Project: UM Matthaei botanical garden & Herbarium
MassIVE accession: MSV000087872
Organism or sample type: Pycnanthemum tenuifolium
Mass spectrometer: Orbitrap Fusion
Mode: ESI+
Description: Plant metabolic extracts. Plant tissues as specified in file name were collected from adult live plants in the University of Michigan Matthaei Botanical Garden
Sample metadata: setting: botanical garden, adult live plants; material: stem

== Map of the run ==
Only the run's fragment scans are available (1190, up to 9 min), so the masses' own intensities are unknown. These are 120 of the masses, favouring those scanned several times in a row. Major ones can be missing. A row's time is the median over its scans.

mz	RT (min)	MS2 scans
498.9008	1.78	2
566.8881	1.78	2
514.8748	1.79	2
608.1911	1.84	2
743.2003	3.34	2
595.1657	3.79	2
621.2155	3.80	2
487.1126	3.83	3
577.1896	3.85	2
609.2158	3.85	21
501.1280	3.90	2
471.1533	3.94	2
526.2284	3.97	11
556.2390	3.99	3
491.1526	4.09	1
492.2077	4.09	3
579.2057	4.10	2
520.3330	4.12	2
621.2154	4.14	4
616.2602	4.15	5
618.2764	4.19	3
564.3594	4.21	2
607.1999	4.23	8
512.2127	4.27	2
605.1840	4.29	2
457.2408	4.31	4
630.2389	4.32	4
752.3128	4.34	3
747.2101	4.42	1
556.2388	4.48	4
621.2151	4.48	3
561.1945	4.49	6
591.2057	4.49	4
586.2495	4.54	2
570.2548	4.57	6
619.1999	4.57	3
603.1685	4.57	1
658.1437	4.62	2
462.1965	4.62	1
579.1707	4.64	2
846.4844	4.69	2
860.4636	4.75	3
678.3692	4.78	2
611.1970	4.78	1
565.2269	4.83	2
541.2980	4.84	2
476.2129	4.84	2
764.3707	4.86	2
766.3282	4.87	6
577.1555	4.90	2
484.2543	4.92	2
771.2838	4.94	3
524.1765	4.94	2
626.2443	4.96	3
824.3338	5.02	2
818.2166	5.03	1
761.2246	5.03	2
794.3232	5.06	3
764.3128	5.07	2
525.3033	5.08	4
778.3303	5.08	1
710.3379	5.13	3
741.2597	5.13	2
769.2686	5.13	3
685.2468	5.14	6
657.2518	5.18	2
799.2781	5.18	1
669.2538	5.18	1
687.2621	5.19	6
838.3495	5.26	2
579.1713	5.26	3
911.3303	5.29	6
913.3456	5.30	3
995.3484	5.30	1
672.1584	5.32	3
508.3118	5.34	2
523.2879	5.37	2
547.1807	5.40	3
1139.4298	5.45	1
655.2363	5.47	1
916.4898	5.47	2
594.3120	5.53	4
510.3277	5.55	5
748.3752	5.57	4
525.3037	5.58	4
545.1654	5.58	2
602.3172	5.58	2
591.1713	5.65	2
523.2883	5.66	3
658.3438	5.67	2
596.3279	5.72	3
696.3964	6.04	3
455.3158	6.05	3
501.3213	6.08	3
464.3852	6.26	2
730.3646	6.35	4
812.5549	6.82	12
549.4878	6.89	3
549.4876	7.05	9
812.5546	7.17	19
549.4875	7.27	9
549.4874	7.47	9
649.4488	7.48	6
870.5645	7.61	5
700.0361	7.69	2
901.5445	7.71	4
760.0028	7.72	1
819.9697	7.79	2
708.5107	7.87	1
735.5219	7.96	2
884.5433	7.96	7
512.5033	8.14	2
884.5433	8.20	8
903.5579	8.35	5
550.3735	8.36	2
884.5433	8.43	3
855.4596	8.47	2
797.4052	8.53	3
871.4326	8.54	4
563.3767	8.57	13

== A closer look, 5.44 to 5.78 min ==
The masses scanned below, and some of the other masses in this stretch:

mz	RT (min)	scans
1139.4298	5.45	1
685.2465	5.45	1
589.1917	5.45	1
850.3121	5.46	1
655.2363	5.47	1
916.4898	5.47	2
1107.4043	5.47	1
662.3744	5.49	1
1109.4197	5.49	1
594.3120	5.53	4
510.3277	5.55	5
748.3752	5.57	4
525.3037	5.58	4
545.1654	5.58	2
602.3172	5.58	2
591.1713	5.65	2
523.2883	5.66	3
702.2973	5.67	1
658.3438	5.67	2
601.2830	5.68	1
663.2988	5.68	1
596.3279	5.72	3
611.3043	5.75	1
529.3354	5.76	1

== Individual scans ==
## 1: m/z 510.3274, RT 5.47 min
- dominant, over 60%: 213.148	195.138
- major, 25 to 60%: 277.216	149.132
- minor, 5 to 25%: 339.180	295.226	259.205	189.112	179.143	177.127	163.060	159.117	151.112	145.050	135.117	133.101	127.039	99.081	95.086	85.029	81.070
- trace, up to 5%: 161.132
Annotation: Likely formula C24H44O10 ([M+NH4]+, ion C24H48NO10+). (p = 0.98). Class: Fatty Acyls.
Fragment ions: 277.216: C18H29O2+; 259.205: C18H27O+; 213.148: C12H21O3+; 195.138: C12H19O2+; 189.112: C9H17O4+; 179.143: C12H19O+; 177.127: C12H17O+; 163.060: C6H11O5+; 161.132: C12H17+; 159.117: C12H15+; 151.112: C10H15O+; 149.132: C11H17+; 145.050: C6H9O4+; 135.117: C10H15+; 133.101: C10H13+; 127.039: C6H7O3+; 99.081: C6H11O+; 95.086: C7H11+; 85.029: C4H5O2+; 81.070: C6H9+

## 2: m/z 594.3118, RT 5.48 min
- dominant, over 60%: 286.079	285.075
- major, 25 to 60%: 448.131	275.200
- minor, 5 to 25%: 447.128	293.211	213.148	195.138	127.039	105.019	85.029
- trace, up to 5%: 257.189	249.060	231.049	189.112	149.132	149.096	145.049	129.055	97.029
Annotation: Likely formula C27H44O13 ([M+NH4]+, ion C27H48NO13+). A better scan would help confirm this. (p = 0.84).
Fragment ions: 293.211: C18H29O3+; 285.075: C16H13O5+; 275.200: C18H27O2+; 249.060: C9H13O8+; 231.049: C9H11O7+; 213.148: C12H21O3+; 195.138: C12H19O2+; 127.039: C6H7O3+; 105.019: C3H5O4+; 85.029: C4H5O2+

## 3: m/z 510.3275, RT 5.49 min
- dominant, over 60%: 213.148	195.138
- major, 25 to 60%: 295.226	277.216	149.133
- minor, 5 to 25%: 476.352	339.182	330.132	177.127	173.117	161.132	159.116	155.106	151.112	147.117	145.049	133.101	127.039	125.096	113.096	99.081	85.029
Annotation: Likely formula C24H44O10 ([M+NH4]+, ion C24H48NO10+). (p = 0.94). Class: Fatty Acyls.
Fragment ions: 277.216: C18H29O2+; 213.148: C12H21O3+; 195.138: C12H19O2+; 177.127: C12H17O+; 173.117: C9H17O3+; 161.132: C12H17+; 159.116: C12H15+; 155.106: C9H15O2+; 151.112: C10H15O+; 149.133: C11H17+; 147.117: C11H15+; 145.049: C6H9O4+; 133.101: C10H13+; 127.039: C6H7O3+; 125.096: C8H13O+; 113.096: C7H13O+; 99.081: C6H11O+; 85.029: C4H5O2+

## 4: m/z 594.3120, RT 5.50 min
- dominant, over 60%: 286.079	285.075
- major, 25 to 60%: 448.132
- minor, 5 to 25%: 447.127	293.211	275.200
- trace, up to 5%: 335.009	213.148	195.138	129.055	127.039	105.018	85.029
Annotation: Likely formula C27H44O13 ([M+NH4]+, ion C27H48NO13+). A better scan would help confirm this. (p = 0.87).
Fragment ions: 293.211: C18H29O3+; 285.075: C16H13O5+; 275.200: C18H27O2+; 195.138: C12H19O2+; 85.029: C4H5O2+

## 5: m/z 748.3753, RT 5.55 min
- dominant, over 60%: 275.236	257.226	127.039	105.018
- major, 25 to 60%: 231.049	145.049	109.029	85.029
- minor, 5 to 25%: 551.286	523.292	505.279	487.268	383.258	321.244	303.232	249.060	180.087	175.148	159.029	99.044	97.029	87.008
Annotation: Likely formula C35H54O16 ([M+NH4]+, ion C35H58NO16+). (p = 0.94).
Fragment ions: 551.286: C29H43O10+; 523.292: C28H43O9+; 505.279: C28H41O8+; 383.258: C25H35O3+; 321.244: C20H33O3+; 303.232: C20H31O2+; 275.236: C19H31O+; 257.226: C19H29+; 249.060: C9H13O8+; 231.049: C9H11O7+; 180.087: C6H14NO5+; 175.148: C13H19+; 159.029: C6H7O5+; 145.049: C6H9O4+; 127.039: C6H7O3+; 109.029: C6H5O2+; 105.018: C3H5O4+; 99.044: C5H7O2+; 97.029: C5H5O2+; 87.008: C3H3O3+; 85.029: C4H5O2+

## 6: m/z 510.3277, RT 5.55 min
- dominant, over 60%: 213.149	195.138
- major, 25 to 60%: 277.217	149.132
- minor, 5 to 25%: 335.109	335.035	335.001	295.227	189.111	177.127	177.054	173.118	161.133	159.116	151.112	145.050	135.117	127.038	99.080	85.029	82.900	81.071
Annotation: Likely formula C24H44O10 ([M+NH4]+, ion C24H48NO10+). (p = 0.96). Class: Fatty Acyls.
Fragment ions: 277.217: C18H29O2+; 213.149: C12H21O3+; 195.138: C12H19O2+; 189.111: C9H17O4+; 177.127: C12H17O+; 173.118: C9H17O3+; 161.133: C12H17+; 159.116: C12H15+; 151.112: C10H15O+; 149.132: C11H17+; 145.050: C6H9O4+; 135.117: C10H15+; 127.038: C6H7O3+; 99.080: C6H11O+; 85.029: C4H5O2+; 81.071: C6H9+

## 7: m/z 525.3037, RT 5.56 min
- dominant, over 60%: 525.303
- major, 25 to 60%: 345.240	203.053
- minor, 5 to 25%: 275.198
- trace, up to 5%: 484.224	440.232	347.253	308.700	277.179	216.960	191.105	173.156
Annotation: Likely formula C26H46O9 ([M+Na]+, ion C26H46NaO9+). (p = 0.99). Class: Prenol lipids.
Fragment ions: 525.303: C26H46NaO9+ (precursor); 345.240: C20H34NaO3+; 275.198: C16H28NaO2+; 203.053: C6H12NaO6+

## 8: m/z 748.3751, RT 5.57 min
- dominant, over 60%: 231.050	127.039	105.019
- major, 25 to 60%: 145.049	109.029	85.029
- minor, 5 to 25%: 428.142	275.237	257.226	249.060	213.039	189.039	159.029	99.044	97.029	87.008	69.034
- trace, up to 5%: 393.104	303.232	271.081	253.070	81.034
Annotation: Likely formula C35H54O16 ([M+NH4]+, ion C35H58NO16+). (p = 0.96).
Fragment ions: 428.142: C15H26NO13+; 275.237: C19H31O+; 257.226: C19H29+; 253.070: C12H13O6+; 249.060: C9H13O8+; 231.050: C9H11O7+; 213.039: C9H9O6+; 189.039: C7H9O6+; 159.029: C6H7O5+; 145.049: C6H9O4+; 127.039: C6H7O3+; 109.029: C6H5O2+; 105.019: C3H5O4+; 99.044: C5H7O2+; 97.029: C5H5O2+; 87.008: C3H3O3+; 85.029: C4H5O2+; 81.034: C5H5O+; 69.034: C4H5O+

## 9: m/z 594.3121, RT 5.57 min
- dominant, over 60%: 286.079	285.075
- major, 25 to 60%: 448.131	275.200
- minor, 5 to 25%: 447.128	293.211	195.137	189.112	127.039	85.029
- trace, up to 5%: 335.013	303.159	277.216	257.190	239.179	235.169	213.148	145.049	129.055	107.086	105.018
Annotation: Likely formula C27H44O13 ([M+NH4]+, ion C27H48NO13+). A better scan would help confirm this. (p = 0.85).
Fragment ions: 293.211: C18H29O3+; 285.075: C16H13O5+; 275.200: C18H27O2+; 195.137: C12H19O2+; 189.112: C9H17O4+; 127.039: C6H7O3+; 85.029: C4H5O2+

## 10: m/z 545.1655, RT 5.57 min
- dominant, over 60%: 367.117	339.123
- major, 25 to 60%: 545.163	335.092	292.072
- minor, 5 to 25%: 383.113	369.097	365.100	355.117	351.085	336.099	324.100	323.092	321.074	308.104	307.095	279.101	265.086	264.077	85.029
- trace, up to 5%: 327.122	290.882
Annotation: Ion formula probably C27H29O12+. (p = 0.75).
Fragment ions: 545.163: C27H29O12+ (precursor); 383.113: C21H19O7+; 369.097: C20H17O7+; 367.117: C21H19O6+; 355.117: C20H19O6+; 351.085: C20H15O6+; 339.123: C20H19O5+; 336.099: C20H16O5+•; 335.092: C20H15O5+; 327.122: C19H19O5+; 323.092: C19H15O5+; 321.074: C19H13O5+; 292.072: C18H12O4+•; 279.101: C18H15O3+; 265.086: C17H13O3+; 85.029: C4H5O2+

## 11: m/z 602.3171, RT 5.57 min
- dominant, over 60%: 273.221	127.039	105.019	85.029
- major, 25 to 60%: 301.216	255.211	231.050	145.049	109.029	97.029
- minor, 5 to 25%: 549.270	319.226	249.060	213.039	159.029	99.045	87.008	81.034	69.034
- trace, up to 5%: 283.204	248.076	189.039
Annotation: Likely formula C29H44O12 ([M+NH4]+, ion C29H48NO12+). (p = 0.98).
Fragment ions: 549.270: C29H41O10+ loss of 2 H2O + NH3; 319.226: C20H31O3+; 301.216: C20H29O2+; 273.221: C19H29O+; 255.211: C19H27+; 249.060: C9H13O8+; 248.076: C9H14NO7+; 231.050: C9H11O7+; 213.039: C9H9O6+; 189.039: C7H9O6+; 159.029: C6H7O5+; 145.049: C6H9O4+; 127.039: C6H7O3+; 109.029: C6H5O2+; 105.019: C3H5O4+; 99.045: C5H7O2+; 97.029: C5H5O2+; 87.008: C3H3O3+; 85.029: C4H5O2+; 81.034: C5H5O+; 69.034: C4H5O+

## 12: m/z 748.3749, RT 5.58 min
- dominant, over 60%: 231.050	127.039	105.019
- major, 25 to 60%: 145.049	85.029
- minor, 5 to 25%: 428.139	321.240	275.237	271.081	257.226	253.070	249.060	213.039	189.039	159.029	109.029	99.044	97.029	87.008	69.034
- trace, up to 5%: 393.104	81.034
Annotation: Likely formula C35H54O16 ([M+NH4]+, ion C35H58NO16+). (p = 0.96).
Fragment ions: 428.139: C15H26NO13+; 275.237: C19H31O+; 271.081: C12H15O7+; 257.226: C19H29+; 253.070: C12H13O6+; 249.060: C9H13O8+; 231.050: C9H11O7+; 213.039: C9H9O6+; 189.039: C7H9O6+; 159.029: C6H7O5+; 145.049: C6H9O4+; 127.039: C6H7O3+; 109.029: C6H5O2+; 105.019: C3H5O4+; 99.044: C5H7O2+; 97.029: C5H5O2+; 87.008: C3H3O3+; 85.029: C4H5O2+; 69.034: C4H5O+

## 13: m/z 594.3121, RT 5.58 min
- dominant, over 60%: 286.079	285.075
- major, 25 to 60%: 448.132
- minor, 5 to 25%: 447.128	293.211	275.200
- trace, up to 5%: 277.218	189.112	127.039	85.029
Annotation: Likely formula C27H44O13 ([M+NH4]+, ion C27H48NO13+). A better scan would help confirm this. (p = 0.80).
Fragment ions: 293.211: C18H29O3+; 285.075: C16H13O5+; 275.200: C18H27O2+; 85.029: C4H5O2+

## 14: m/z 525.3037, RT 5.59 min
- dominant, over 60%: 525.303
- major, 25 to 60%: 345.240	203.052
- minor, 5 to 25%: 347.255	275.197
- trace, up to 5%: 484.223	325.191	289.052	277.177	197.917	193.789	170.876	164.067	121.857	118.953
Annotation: Likely formula C26H46O9 ([M+Na]+, ion C26H46NaO9+). (p = 0.98). Class: Prenol lipids.
Fragment ions: 525.303: C26H46NaO9+ (precursor); 347.255: C20H36NaO3+; 345.240: C20H34NaO3+; 289.052: C9H14NaO9+; 277.177: C15H26NaO3+; 275.197: C16H28NaO2+; 203.052: C6H12NaO6+

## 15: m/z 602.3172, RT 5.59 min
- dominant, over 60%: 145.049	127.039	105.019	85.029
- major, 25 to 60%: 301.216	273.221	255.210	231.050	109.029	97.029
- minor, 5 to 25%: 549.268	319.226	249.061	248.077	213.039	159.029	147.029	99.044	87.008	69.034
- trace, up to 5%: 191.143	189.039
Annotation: Likely formula C29H44O12 ([M+NH4]+, ion C29H48NO12+). (p = 0.98).
Fragment ions: 549.268: C29H41O10+ loss of 2 H2O + NH3; 319.226: C20H31O3+; 301.216: C20H29O2+; 273.221: C19H29O+; 255.210: C19H27+; 249.061: C9H13O8+; 248.077: C9H14NO7+; 231.050: C9H11O7+; 213.039: C9H9O6+; 189.039: C7H9O6+; 159.029: C6H7O5+; 147.029: C5H7O5+; 145.049: C6H9O4+; 127.039: C6H7O3+; 109.029: C6H5O2+; 105.019: C3H5O4+; 99.044: C5H7O2+; 97.029: C5H5O2+; 87.008: C3H3O3+; 85.029: C4H5O2+; 69.034: C4H5O+

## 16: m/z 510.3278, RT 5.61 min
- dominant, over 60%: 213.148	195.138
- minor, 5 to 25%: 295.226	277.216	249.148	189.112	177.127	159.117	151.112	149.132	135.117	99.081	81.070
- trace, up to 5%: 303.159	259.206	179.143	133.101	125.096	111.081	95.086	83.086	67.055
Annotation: Likely formula C24H44O10 ([M+NH4]+, ion C24H48NO10+). (p = 0.97). Class: Fatty Acyls.
Fragment ions: 277.216: C18H29O2+; 249.148: C15H21O3+; 213.148: C12H21O3+; 195.138: C12H19O2+; 189.112: C9H17O4+; 179.143: C12H19O+; 177.127: C12H17O+; 159.117: C12H15+; 151.112: C10H15O+; 149.132: C11H17+; 135.117: C10H15+; 133.101: C10H13+; 99.081: C6H11O+; 95.086: C7H11+; 83.086: C6H11+; 81.070: C6H9+; 67.055: C5H7+

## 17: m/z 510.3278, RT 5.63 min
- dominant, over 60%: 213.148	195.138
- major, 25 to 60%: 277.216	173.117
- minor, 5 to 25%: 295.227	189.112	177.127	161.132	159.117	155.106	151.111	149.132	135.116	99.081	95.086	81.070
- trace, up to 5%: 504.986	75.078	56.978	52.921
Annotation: Likely formula C24H44O10 ([M+NH4]+, ion C24H48NO10+). (p = 0.97). Class: Fatty Acyls.
Fragment ions: 277.216: C18H29O2+; 213.148: C12H21O3+; 195.138: C12H19O2+; 189.112: C9H17O4+; 177.127: C12H17O+; 173.117: C9H17O3+; 161.132: C12H17+; 159.117: C12H15+; 155.106: C9H15O2+; 151.111: C10H15O+; 149.132: C11H17+; 135.116: C10H15+; 99.081: C6H11O+; 95.086: C7H11+; 81.070: C6H9+

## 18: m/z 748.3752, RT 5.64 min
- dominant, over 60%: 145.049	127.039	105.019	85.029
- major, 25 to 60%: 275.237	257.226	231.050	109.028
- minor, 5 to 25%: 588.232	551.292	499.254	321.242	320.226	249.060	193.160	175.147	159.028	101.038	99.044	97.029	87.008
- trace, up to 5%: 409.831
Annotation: Likely formula C35H54O16 ([M+NH4]+, ion C35H58NO16+). (p = 0.95).
Fragment ions: 588.232: C26H38NO14+; 551.292: C22H47O15+; 499.254: C25H39O10+; 321.242: C20H33O3+; 275.237: C19H31O+; 257.226: C19H29+; 249.060: C9H13O8+; 231.050: C9H11O7+; 175.147: C13H19+; 159.028: C6H7O5+; 145.049: C6H9O4+; 127.039: C6H7O3+; 109.028: C6H5O2+; 105.019: C3H5O4+; 101.038: C8H5+; 99.044: C5H7O2+; 97.029: C5H5O2+; 87.008: C3H3O3+; 85.029: C4H5O2+

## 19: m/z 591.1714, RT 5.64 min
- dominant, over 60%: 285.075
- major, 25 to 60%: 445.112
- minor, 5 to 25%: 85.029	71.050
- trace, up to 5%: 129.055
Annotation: Likely formula C28H30O14 ([M+H]+, ion C28H31O14+). (p = 1.00).
Fragment ions: 445.112: C22H21O10+; 285.075: C16H13O5+; 85.029: C4H5O2+; 71.050: C4H7O+

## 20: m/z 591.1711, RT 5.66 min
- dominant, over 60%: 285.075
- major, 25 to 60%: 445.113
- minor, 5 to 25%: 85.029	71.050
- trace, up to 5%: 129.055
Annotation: Likely formula C28H30O14 ([M+H]+, ion C28H31O14+). (p = 1.00).
Fragment ions: 445.113: C22H21O10+; 285.075: C16H13O5+; 85.029: C4H5O2+; 71.050: C4H7O+

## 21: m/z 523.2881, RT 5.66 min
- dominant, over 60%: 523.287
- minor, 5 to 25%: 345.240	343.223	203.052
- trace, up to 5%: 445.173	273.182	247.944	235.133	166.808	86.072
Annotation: Likely formula C26H44O9 ([M+Na]+, ion C26H44NaO9+). (p = 0.97).
Fragment ions: 523.287: C26H44NaO9+ (precursor); 345.240: C20H34NaO3+; 343.223: C20H32NaO3+; 273.182: C16H26NaO2+; 235.133: C14H19O3+; 203.052: C6H12NaO6+

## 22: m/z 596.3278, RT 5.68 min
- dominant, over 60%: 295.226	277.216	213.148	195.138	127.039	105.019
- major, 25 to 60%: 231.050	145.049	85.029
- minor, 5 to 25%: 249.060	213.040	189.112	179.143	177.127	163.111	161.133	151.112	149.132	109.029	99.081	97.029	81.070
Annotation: Likely formula C27H46O13 ([M+NH4]+, ion C27H50NO13+). (p = 0.94).
Fragment ions: 295.226: C18H31O3+; 277.216: C18H29O2+; 249.060: C9H13O8+; 231.050: C9H11O7+; 213.148: C12H21O3+; 213.040: C9H9O6+; 195.138: C12H19O2+; 189.112: C9H17O4+; 179.143: C12H19O+; 177.127: C12H17O+; 163.111: C11H15O+; 161.133: C12H17+; 151.112: C10H15O+; 149.132: C11H17+; 145.049: C6H9O4+; 127.039: C6H7O3+; 109.029: C6H5O2+; 105.019: C3H5O4+; 99.081: C6H11O+; 97.029: C5H5O2+; 85.029: C4H5O2+; 81.070: C6H9+

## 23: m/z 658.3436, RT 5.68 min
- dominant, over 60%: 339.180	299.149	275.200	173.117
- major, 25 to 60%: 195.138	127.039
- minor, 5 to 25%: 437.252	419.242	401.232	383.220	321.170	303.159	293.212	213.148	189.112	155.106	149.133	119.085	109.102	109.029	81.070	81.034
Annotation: Likely formula C32H48O13 ([M+NH4]+, ion C32H52NO13+). A better scan would help confirm this. (p = 0.83).
Fragment ions: 437.252: C24H37O7+; 419.242: C24H35O6+; 401.232: C24H33O5+; 339.180: C18H27O6+; 321.170: C18H25O5+; 303.159: C18H23O4+; 299.149: C15H23O6+; 293.212: C18H29O3+; 275.200: C18H27O2+; 213.148: C12H21O3+; 195.138: C12H19O2+; 189.112: C9H17O4+; 173.117: C9H17O3+; 155.106: C9H15O2+; 149.133: C11H17+; 127.039: C6H7O3+; 119.085: C9H11+; 109.102: C8H13+; 109.029: C6H5O2+; 81.070: C6H9+; 81.034: C5H5O+

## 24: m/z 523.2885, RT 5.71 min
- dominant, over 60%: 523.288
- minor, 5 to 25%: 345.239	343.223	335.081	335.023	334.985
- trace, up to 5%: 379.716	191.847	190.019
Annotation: Ion formula probably C26H44NaO9+.

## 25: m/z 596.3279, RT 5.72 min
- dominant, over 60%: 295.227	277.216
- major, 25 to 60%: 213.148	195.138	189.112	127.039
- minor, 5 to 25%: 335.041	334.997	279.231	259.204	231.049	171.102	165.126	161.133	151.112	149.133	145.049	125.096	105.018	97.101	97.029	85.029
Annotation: Likely formula C27H46O13 ([M+NH4]+, ion C27H50NO13+). (p = 0.92).
Fragment ions: 295.227: C18H31O3+; 279.231: C18H31O2+; 277.216: C18H29O2+; 231.049: C9H11O7+; 213.148: C12H21O3+; 195.138: C12H19O2+; 189.112: C9H17O4+; 171.102: C9H15O3+; 161.133: C12H17+; 151.112: C10H15O+; 149.133: C11H17+; 145.049: C6H9O4+; 127.039: C6H7O3+; 125.096: C8H13O+; 105.018: C3H5O4+; 97.101: C7H13+; 97.029: C5H5O2+; 85.029: C4H5O2+

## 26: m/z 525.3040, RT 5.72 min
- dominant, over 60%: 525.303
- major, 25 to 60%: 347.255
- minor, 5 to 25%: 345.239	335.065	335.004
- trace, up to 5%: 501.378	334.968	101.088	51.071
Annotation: Likely formula C26H46O9 ([M+Na]+, ion C26H46NaO9+). A better scan would help confirm this. (p = 0.92).
Fragment ions: 525.303: C26H46NaO9+ (precursor); 347.255: C20H36NaO3+; 345.239: C20H34NaO3+

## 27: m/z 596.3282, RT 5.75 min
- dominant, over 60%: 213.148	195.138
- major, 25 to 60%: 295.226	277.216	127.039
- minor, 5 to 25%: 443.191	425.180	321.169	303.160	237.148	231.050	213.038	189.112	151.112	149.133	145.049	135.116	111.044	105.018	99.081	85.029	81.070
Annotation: Likely formula C27H46O13 ([M+NH4]+, ion C27H50NO13+). (p = 0.91).
Fragment ions: 321.169: C18H25O5+; 303.160: C18H23O4+; 295.226: C18H31O3+; 277.216: C18H29O2+; 237.148: C14H21O3+; 231.050: C9H11O7+; 213.148: C12H21O3+; 195.138: C12H19O2+; 189.112: C9H17O4+; 151.112: C10H15O+; 149.133: C11H17+; 145.049: C6H9O4+; 135.116: C10H15+; 127.039: C6H7O3+; 111.044: C6H7O2+; 105.018: C3H5O4+; 99.081: C6H11O+; 85.029: C4H5O2+; 81.070: C6H9+

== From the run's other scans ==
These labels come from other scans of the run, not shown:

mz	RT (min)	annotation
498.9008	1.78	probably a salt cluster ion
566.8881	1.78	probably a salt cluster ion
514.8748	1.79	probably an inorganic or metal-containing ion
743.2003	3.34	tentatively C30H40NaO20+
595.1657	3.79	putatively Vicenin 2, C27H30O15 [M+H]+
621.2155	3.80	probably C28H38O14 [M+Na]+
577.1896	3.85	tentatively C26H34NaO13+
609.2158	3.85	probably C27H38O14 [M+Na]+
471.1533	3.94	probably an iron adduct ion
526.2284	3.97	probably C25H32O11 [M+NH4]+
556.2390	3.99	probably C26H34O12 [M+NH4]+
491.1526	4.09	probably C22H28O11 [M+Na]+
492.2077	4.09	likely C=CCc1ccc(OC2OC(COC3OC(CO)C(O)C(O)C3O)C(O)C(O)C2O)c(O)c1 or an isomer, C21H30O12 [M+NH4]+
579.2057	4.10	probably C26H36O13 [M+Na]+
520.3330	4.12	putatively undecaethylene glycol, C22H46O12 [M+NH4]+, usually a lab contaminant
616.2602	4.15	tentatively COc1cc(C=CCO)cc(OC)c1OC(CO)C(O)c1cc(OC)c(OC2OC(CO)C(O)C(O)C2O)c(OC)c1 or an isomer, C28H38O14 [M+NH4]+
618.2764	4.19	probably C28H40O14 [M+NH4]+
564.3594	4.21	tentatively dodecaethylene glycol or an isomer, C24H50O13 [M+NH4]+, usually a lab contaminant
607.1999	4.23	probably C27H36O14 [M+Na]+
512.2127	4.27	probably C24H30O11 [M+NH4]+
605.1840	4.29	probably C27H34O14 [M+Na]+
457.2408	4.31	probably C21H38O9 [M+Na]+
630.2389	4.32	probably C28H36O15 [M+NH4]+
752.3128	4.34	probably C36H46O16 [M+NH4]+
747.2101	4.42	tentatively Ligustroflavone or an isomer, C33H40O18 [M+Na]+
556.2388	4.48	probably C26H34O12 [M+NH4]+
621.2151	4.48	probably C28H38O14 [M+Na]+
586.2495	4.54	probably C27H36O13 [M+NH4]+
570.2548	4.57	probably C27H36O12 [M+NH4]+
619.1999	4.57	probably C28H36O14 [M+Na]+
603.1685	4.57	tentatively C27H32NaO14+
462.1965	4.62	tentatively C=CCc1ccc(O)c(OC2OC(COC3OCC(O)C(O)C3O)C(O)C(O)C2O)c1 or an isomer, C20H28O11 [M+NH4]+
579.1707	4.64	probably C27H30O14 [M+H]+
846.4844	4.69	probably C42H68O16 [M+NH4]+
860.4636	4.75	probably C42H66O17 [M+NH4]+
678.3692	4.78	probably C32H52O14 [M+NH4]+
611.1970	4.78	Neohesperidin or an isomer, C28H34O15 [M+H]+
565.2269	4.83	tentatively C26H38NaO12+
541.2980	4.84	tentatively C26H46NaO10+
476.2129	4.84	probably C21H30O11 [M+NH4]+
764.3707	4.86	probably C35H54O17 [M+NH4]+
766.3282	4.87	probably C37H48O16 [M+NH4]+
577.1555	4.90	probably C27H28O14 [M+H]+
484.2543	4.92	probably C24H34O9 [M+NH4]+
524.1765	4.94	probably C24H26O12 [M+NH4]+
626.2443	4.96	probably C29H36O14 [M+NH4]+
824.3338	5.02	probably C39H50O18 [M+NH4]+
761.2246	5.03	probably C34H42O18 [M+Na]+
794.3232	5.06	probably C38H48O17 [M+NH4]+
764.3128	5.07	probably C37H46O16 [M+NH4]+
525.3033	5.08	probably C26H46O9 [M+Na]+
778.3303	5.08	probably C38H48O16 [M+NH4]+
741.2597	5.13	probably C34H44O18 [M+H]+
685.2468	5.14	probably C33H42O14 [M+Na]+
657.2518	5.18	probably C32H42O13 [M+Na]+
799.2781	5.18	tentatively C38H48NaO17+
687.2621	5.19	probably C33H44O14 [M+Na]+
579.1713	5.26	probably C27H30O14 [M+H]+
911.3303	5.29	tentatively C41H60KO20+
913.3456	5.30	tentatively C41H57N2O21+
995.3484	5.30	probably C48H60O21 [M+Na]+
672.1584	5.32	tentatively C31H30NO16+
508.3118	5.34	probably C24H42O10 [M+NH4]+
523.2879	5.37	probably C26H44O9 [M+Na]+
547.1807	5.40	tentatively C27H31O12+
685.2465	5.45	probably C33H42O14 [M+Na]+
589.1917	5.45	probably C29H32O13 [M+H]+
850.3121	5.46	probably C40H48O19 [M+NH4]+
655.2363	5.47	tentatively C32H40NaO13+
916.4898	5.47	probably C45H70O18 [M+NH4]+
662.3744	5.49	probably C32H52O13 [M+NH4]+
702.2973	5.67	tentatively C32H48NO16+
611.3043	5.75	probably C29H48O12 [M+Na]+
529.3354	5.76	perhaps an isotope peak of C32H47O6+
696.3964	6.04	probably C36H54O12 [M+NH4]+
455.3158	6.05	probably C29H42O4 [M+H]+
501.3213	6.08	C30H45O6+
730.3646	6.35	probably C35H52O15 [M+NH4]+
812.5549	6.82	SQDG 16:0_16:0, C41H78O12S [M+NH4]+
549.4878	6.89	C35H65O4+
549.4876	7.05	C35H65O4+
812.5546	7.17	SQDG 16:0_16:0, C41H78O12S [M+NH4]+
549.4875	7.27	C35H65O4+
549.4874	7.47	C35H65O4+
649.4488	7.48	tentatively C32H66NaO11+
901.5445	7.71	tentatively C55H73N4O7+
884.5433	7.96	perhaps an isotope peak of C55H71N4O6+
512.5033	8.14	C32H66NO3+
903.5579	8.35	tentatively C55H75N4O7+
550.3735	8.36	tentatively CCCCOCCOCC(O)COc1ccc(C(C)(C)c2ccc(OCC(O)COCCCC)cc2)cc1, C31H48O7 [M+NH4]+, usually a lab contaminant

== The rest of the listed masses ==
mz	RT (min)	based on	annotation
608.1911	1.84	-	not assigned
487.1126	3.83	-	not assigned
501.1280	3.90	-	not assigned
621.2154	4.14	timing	probably [M+Na]+ of the molecule that gives 616.2602 (C28H38O14)
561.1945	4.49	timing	probably [M+Na]+ of the molecule that gives 556.2388 (C26H34O12)
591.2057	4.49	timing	probably [M+Na]+ of the molecule that gives 586.2495 (C27H36O13)
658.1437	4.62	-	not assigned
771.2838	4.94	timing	probably [M+Na]+ of the molecule that gives 766.3282 (C37H48O16)
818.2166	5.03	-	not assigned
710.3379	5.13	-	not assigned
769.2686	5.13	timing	probably [M+Na]+ of the molecule that gives 764.3128 (C37H46O16)
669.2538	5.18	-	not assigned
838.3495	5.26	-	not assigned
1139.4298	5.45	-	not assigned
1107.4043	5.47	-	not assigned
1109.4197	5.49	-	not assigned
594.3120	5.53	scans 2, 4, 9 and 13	probably C27H44O13 [M+NH4]+
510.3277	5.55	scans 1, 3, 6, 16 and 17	probably C24H44O10 [M+NH4]+
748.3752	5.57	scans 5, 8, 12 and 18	probably C35H54O16 [M+NH4]+
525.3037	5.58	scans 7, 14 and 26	probably C26H46O9 [M+Na]+
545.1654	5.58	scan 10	tentatively C27H29O12+
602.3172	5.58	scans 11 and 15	probably C29H44O12 [M+NH4]+
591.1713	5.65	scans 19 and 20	probably C28H30O14 [M+H]+
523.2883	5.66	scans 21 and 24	probably C26H44O9 [M+Na]+
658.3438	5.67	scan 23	probably C32H48O13 [M+NH4]+
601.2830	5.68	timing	probably [M+Na]+ of the molecule that gives 596.3279 (C27H46O13)
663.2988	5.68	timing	probably [M+Na]+ of the molecule that gives 658.3438 (C32H48O13)
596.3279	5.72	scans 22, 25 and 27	probably C27H46O13 [M+NH4]+
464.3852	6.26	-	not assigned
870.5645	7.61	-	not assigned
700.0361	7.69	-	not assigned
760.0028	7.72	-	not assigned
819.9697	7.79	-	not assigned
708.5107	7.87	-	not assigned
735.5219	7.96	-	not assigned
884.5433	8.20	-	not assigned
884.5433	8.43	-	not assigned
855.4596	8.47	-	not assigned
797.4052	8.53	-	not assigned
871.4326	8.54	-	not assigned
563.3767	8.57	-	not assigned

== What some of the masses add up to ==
- At 4.15 min, 2 masses probably come from one molecule, tentatively COc1cc(C=CCO)cc(OC)c1OC(CO)C(O)c1cc(OC)c(OC2OC(CO)C(O)C(O)C2O)c(OC)c1 or an isomer (C28H38O14): 616.2602 [M+NH4]+ and 621.2154 [M+Na]+.
- At 4.48 min, 2 masses probably come from one molecule, C26H34O12: 556.2388 [M+NH4]+ and 561.1945 [M+Na]+.
- At 4.54 min, 2 masses probably come from one molecule, C27H36O13: 586.2495 [M+NH4]+ and 591.2057 [M+Na]+.
- At 4.87 min, 2 masses probably come from one molecule, C37H48O16: 766.3282 [M+NH4]+ and 771.2838 [M+Na]+.
- At 5.07 min, 2 masses probably come from one molecule, C37H46O16: 764.3128 [M+NH4]+ and 769.2686 [M+Na]+.
- At 5.67 min, 2 masses probably come from one molecule, C32H48O13: 658.3438 [M+NH4]+ and 663.2988 [M+Na]+.
- At 5.72 min, 2 masses probably come from one molecule, C27H46O13: 596.3279 [M+NH4]+ and 601.2830 [M+Na]+.